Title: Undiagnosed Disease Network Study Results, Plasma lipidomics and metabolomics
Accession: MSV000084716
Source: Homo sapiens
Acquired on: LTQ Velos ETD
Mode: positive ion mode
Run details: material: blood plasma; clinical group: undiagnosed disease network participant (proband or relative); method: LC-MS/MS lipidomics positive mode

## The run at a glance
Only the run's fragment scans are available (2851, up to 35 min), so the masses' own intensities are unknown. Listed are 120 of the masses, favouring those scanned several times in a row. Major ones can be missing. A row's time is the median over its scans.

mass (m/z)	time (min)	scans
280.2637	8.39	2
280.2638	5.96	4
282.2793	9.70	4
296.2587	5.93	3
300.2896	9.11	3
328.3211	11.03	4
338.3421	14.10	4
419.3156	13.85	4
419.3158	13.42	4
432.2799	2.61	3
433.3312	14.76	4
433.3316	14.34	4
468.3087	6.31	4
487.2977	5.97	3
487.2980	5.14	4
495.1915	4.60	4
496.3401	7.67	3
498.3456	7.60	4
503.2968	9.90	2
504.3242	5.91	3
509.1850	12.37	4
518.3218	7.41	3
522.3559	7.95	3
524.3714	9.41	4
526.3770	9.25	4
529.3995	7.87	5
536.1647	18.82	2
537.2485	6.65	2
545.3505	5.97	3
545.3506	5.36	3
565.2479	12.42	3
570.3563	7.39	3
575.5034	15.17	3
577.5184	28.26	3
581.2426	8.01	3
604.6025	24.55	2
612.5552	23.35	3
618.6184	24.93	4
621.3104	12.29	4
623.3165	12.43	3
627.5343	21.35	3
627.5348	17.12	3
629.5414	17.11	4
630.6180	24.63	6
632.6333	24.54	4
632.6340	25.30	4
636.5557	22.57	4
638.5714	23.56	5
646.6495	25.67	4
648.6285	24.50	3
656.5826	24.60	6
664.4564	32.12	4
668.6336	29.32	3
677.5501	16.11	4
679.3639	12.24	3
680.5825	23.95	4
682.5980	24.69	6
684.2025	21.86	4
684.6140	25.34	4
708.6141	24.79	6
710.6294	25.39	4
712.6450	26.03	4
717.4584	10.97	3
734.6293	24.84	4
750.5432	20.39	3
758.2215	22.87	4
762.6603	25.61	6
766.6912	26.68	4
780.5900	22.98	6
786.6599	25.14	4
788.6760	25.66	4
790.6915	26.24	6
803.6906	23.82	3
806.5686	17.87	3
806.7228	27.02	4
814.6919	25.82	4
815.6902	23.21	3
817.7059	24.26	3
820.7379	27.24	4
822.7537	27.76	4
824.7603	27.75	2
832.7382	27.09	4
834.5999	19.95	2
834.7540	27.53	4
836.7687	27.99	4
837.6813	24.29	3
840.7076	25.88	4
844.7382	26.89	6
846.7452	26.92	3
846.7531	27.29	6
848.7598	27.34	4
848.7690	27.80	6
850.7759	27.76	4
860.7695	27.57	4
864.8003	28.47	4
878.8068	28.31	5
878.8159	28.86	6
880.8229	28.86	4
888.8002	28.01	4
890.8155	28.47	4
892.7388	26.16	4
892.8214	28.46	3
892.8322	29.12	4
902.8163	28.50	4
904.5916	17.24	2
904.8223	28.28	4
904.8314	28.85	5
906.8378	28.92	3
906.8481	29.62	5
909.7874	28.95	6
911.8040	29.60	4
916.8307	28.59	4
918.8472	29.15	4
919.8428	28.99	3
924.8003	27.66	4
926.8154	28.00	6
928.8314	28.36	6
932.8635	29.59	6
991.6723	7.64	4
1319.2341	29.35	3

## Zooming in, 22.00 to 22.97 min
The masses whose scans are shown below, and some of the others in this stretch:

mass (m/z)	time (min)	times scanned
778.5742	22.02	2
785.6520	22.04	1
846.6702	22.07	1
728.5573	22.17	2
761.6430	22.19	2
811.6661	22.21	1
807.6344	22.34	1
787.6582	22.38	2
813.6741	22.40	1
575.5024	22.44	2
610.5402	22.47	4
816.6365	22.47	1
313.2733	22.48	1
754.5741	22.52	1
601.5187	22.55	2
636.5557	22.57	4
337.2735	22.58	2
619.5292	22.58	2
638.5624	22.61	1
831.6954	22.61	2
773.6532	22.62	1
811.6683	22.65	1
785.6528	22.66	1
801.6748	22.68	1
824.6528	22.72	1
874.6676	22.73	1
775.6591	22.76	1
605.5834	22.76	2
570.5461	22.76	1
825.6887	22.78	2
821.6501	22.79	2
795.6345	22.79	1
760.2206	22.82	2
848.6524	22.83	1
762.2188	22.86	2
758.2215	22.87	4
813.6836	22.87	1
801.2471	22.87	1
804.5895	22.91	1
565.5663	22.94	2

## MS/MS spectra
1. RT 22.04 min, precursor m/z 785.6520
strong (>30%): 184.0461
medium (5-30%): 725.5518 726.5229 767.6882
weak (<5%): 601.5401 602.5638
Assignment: Ion formula probably C45H90N2O6P+. A better scan would help confirm this.

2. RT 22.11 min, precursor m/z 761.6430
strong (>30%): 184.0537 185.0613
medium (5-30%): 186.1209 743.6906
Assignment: Ion formula probably C43H88N2O6P+. What was isolated is the M+2 isotope of that ion.

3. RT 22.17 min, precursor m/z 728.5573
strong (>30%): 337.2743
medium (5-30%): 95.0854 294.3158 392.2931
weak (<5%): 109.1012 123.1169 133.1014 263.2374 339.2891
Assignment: The ion is C41H79NO7P+. Likely class: Glycerophospholipids.
Assigned peaks:
- 392.2931 C20H43NO4P+
- 337.2743 C21H37O3+
- 294.3158 C20H40N+
- 95.0854 C7H11+

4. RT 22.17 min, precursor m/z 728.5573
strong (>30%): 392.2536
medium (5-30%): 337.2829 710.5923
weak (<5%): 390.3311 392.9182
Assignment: Ion formula probably C41H79NO7P+. A better scan would help confirm this.

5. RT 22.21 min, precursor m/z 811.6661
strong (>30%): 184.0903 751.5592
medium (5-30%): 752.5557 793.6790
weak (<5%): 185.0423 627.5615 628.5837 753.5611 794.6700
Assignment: Ion formula probably C47H92N2O6P+. A better scan would help confirm this.

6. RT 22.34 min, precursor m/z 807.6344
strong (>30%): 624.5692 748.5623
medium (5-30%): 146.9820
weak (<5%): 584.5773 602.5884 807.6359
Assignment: Tentatively the lipid SM 40:2;O2 (C45H89N2O6P, [M+Na]+).
Assigned peaks:
- 807.6359 precursor
- 748.5623 C42H80NNaO6P+ (C3H9N lost)
- 146.9820 C2H5NaO4P+

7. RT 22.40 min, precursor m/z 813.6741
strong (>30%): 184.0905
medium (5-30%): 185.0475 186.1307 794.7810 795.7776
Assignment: Ion formula probably C47H92N2O6P+. What was isolated is the M+2 isotope of that ion.

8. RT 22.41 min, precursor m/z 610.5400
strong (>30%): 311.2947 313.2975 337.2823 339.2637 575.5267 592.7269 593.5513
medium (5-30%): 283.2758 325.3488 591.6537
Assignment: Ion formula probably C37H72NO5+.

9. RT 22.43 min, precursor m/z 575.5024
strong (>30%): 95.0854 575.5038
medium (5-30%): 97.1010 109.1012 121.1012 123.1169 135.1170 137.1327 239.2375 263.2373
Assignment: The ion is C37H67O4+. Likely class: Glycerolipids.
Assigned peaks:
- 575.5038 precursor
- 263.2373 C18H31O+
- 239.2375 C16H31O+
- 137.1327 C10H17+
- 135.1170 C10H15+
- 123.1169 C9H15+
- 121.1012 C9H13+
- 109.1012 C8H13+
- 97.1010 C7H13+
- 95.0854 C7H11+

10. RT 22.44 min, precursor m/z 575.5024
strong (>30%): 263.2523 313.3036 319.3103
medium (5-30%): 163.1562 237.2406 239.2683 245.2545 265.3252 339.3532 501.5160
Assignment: The ion is C37H67O4+. A better scan would help confirm this.

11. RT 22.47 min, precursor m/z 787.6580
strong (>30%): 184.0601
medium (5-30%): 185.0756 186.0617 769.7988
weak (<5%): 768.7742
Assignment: Ion formula probably C45H90N2O6P+. What was isolated is the M+2 isotope of that ion.

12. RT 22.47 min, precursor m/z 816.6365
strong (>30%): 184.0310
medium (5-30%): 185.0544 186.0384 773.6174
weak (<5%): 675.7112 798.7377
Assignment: Tentatively the lipid PC 38:2 (C46H89NO8P, [M]+). What was isolated is the M+2 isotope of that ion.

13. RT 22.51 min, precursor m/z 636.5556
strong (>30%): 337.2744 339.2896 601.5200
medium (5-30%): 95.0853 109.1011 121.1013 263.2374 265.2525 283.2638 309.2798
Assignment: DG 18:1_18:2, C39H70O5, [M+NH4]+; diacylglycerol by its class-specific fragments.
Assigned peaks:
- 601.5200 C39H69O4+ (H2O + NH3 lost)
- 339.2896 C21H39O3+
- 337.2744 C21H37O3+
- 309.2798 C20H37O2+
- 283.2638 C18H35O2+
- 265.2525 C18H33O+
- 263.2374 C18H31O+
- 121.1013 C9H13+
- 109.1011 C8H13+
- 95.0853 C7H11+

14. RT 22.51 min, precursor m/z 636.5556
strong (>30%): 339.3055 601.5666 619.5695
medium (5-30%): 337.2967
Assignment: Likely inorganic or metal-containing ion.

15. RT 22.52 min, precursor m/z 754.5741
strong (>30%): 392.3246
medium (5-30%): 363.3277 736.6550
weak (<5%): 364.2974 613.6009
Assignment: Ion formula probably C43H81NO7P+.

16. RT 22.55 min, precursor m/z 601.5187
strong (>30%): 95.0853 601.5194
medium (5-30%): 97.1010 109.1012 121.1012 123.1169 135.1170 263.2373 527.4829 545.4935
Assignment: Ion formula probably C39H69O4+.
Assigned peaks:
- 601.5194 precursor
- 545.4935 C36H65O3+ (C3H4O lost)
- 527.4829 C36H63O2+ (C3H6O2 lost)
- 263.2373 C18H31O+
- 135.1170 C10H15+
- 123.1169 C9H15+
- 121.1012 C9H13+
- 109.1012 C8H13+
- 97.1010 C7H13+
- 95.0853 C7H11+

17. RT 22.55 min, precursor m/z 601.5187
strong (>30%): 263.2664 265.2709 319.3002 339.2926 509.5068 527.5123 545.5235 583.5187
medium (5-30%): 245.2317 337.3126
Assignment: Ion formula probably C39H69O4+.

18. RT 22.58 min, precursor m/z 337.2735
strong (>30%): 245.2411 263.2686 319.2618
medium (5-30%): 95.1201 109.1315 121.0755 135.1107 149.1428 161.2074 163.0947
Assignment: Ion formula probably C21H37O3+.

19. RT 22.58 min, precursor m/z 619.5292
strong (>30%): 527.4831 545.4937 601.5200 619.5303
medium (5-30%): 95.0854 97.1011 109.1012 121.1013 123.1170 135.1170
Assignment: Comes out with scan 13, and the two masses fit one molecule, C39H70O5, as [M+NH4]+ there and [M+H]+ here. So this ion is probably C39H71O5+.
Assigned peaks:
- 619.5303 precursor
- 601.5200 C39H69O4+ (H2O lost)
- 545.4937 C36H65O3+ (C3H6O2 lost)
- 527.4831 C36H63O2+ (C3H8O3 lost)
- 135.1170 C10H15+
- 123.1170 C9H15+
- 121.1013 C9H13+
- 109.1012 C8H13+
- 97.1011 C7H13+
- 95.0854 C7H11+

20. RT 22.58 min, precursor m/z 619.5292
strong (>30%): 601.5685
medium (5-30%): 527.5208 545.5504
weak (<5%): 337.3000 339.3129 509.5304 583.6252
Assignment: Comes out with scan 13, and together they fit one molecule, C39H70O5, as [M+NH4]+ there and [M+H]+ here. From this scan alone: Likely inorganic or metal-containing ion.

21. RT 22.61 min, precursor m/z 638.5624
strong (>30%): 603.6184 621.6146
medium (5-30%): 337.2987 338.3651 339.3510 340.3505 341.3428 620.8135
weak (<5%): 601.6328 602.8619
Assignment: Ion formula probably C39H74NO5+. What was isolated is the M+2 isotope of that ion.

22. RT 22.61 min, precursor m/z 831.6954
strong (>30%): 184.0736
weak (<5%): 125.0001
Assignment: Likely formula C47H95N2O7P ([M+H]+, ion C47H96N2O7P+).
Assigned peaks:
- 184.0736 C5H15NO4P+
- 125.0001 C2H6O4P+

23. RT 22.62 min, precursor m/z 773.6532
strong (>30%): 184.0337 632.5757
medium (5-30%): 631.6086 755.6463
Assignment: Ion formula probably C44H90N2O6P+. A better scan would help confirm this.

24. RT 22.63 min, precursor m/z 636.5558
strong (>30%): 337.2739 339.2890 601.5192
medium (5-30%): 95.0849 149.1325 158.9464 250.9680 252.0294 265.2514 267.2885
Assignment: Lipid: DG 18:1_18:2 (C39H70O5, [M+NH4]+).
Assigned peaks:
- 601.5192 C39H69O4+ (H2O + NH3 lost)
- 339.2890 C21H39O3+
- 337.2739 C21H37O3+
- 149.1325 C11H17+
- 95.0849 C7H11+

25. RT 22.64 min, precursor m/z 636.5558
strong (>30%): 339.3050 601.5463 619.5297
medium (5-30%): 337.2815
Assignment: Ion formula probably C39H74NO5+.

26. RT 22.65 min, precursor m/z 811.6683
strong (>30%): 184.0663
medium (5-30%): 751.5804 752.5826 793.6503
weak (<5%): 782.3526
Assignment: Ion formula probably C47H92N2O6P+. A better scan would help confirm this.

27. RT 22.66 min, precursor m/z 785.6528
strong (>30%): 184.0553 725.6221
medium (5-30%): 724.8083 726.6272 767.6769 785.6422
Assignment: Ion formula probably C45H90N2O6P+. A better scan would help confirm this. Much of the strong signal is not assigned to this ion.

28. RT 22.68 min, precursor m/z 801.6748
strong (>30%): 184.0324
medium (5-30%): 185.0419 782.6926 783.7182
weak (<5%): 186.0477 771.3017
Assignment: Ion formula probably C46H92N2O6P+. What was isolated is the M+2 isotope of that ion.

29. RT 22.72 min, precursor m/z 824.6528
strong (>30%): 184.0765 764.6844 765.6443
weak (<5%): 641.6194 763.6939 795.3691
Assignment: Ion formula probably C48H91NO7P+.
Assigned peaks:
- 184.0765 C12H10NO+

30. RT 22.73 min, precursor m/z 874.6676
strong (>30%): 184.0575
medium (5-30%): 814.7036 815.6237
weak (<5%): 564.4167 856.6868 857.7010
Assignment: Ion formula probably C52H93NO7P+. A better scan would help confirm this.

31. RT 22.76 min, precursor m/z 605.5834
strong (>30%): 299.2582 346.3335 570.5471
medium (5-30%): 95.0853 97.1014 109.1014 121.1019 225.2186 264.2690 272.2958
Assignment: Neutral losses: H2O + NH3 to 570.5471. Fragments with one fitting formula: 121.1019 C9H13+, 109.1014 C8H13+, 97.1014 C7H13+, 95.0853 C7H11+.

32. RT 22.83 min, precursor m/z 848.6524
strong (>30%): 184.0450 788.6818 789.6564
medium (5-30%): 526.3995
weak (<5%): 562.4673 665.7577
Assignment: The ion is C50H91NO7P+. A better scan would help confirm this.

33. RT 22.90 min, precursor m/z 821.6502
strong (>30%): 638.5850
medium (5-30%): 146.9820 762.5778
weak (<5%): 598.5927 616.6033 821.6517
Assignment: Likely formula C46H91N2O6P ([M+Na]+, ion C46H91N2NaO6P+).
Assigned peaks:
- 821.6517 precursor
- 762.5778 C43H82NNaO6P+ (C3H9N lost)
- 146.9820 C2H5NaO4P+

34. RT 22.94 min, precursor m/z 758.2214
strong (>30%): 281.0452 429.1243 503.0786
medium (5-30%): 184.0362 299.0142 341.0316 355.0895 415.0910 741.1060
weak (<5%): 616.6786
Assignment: Likely siloxane background ion. A better scan would help confirm this.

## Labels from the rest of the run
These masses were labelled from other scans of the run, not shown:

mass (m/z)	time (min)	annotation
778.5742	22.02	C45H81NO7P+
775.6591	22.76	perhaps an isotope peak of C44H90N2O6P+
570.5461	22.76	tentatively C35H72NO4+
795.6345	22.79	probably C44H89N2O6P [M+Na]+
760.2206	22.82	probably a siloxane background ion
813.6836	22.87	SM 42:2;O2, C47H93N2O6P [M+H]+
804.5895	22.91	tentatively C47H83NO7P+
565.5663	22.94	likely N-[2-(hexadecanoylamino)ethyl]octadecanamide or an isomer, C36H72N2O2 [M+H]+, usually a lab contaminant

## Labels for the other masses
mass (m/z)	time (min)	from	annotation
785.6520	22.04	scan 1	tentatively C45H90N2O6P+
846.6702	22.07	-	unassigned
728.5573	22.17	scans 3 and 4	C41H79NO7P+
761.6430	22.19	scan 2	perhaps an isotope peak of C43H88N2O6P+
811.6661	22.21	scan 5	tentatively C47H92N2O6P+
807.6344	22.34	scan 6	tentatively SM 40:2;O2, C45H89N2O6P [M+Na]+
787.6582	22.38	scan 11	perhaps an isotope peak of C45H90N2O6P+
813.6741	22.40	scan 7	perhaps an isotope peak of C47H92N2O6P+
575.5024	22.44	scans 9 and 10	C37H67O4+
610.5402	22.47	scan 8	tentatively C37H72NO5+
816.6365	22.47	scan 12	perhaps an isotope peak of C46H89NO8P+
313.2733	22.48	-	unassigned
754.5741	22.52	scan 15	tentatively C43H81NO7P+
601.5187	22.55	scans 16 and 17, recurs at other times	tentatively C39H69O4+ (perhaps background, or a peak's tail)
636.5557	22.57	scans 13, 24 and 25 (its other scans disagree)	DG 18:1_18:2, C39H70O5 [M+NH4]+
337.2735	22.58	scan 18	tentatively C21H37O3+
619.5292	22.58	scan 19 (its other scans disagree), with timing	probably [M+H]+ of the molecule that gives 636.5557 (DG 18:1_18:2)
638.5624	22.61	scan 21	perhaps an isotope peak of C39H74NO5+
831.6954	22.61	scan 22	probably C47H95N2O7P [M+H]+
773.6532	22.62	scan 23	tentatively C44H90N2O6P+
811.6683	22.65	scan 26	tentatively C47H92N2O6P+
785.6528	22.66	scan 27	tentatively C45H90N2O6P+ (the spectrum may be mixed)
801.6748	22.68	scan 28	perhaps an isotope peak of C46H92N2O6P+
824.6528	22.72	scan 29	tentatively C48H91NO7P+
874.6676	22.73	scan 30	tentatively C52H93NO7P+
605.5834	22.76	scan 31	unassigned
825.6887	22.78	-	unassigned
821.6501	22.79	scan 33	probably C46H91N2O6P [M+Na]+
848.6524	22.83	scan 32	probably C50H91NO7P+
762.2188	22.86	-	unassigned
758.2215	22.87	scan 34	probably a siloxane background ion
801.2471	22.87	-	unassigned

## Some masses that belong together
- At 22.57 min, 2 masses probably come from one molecule, DG 18:1_18:2 (C39H70O5): 636.5557 [M+NH4]+ and 619.5292 [M+H]+.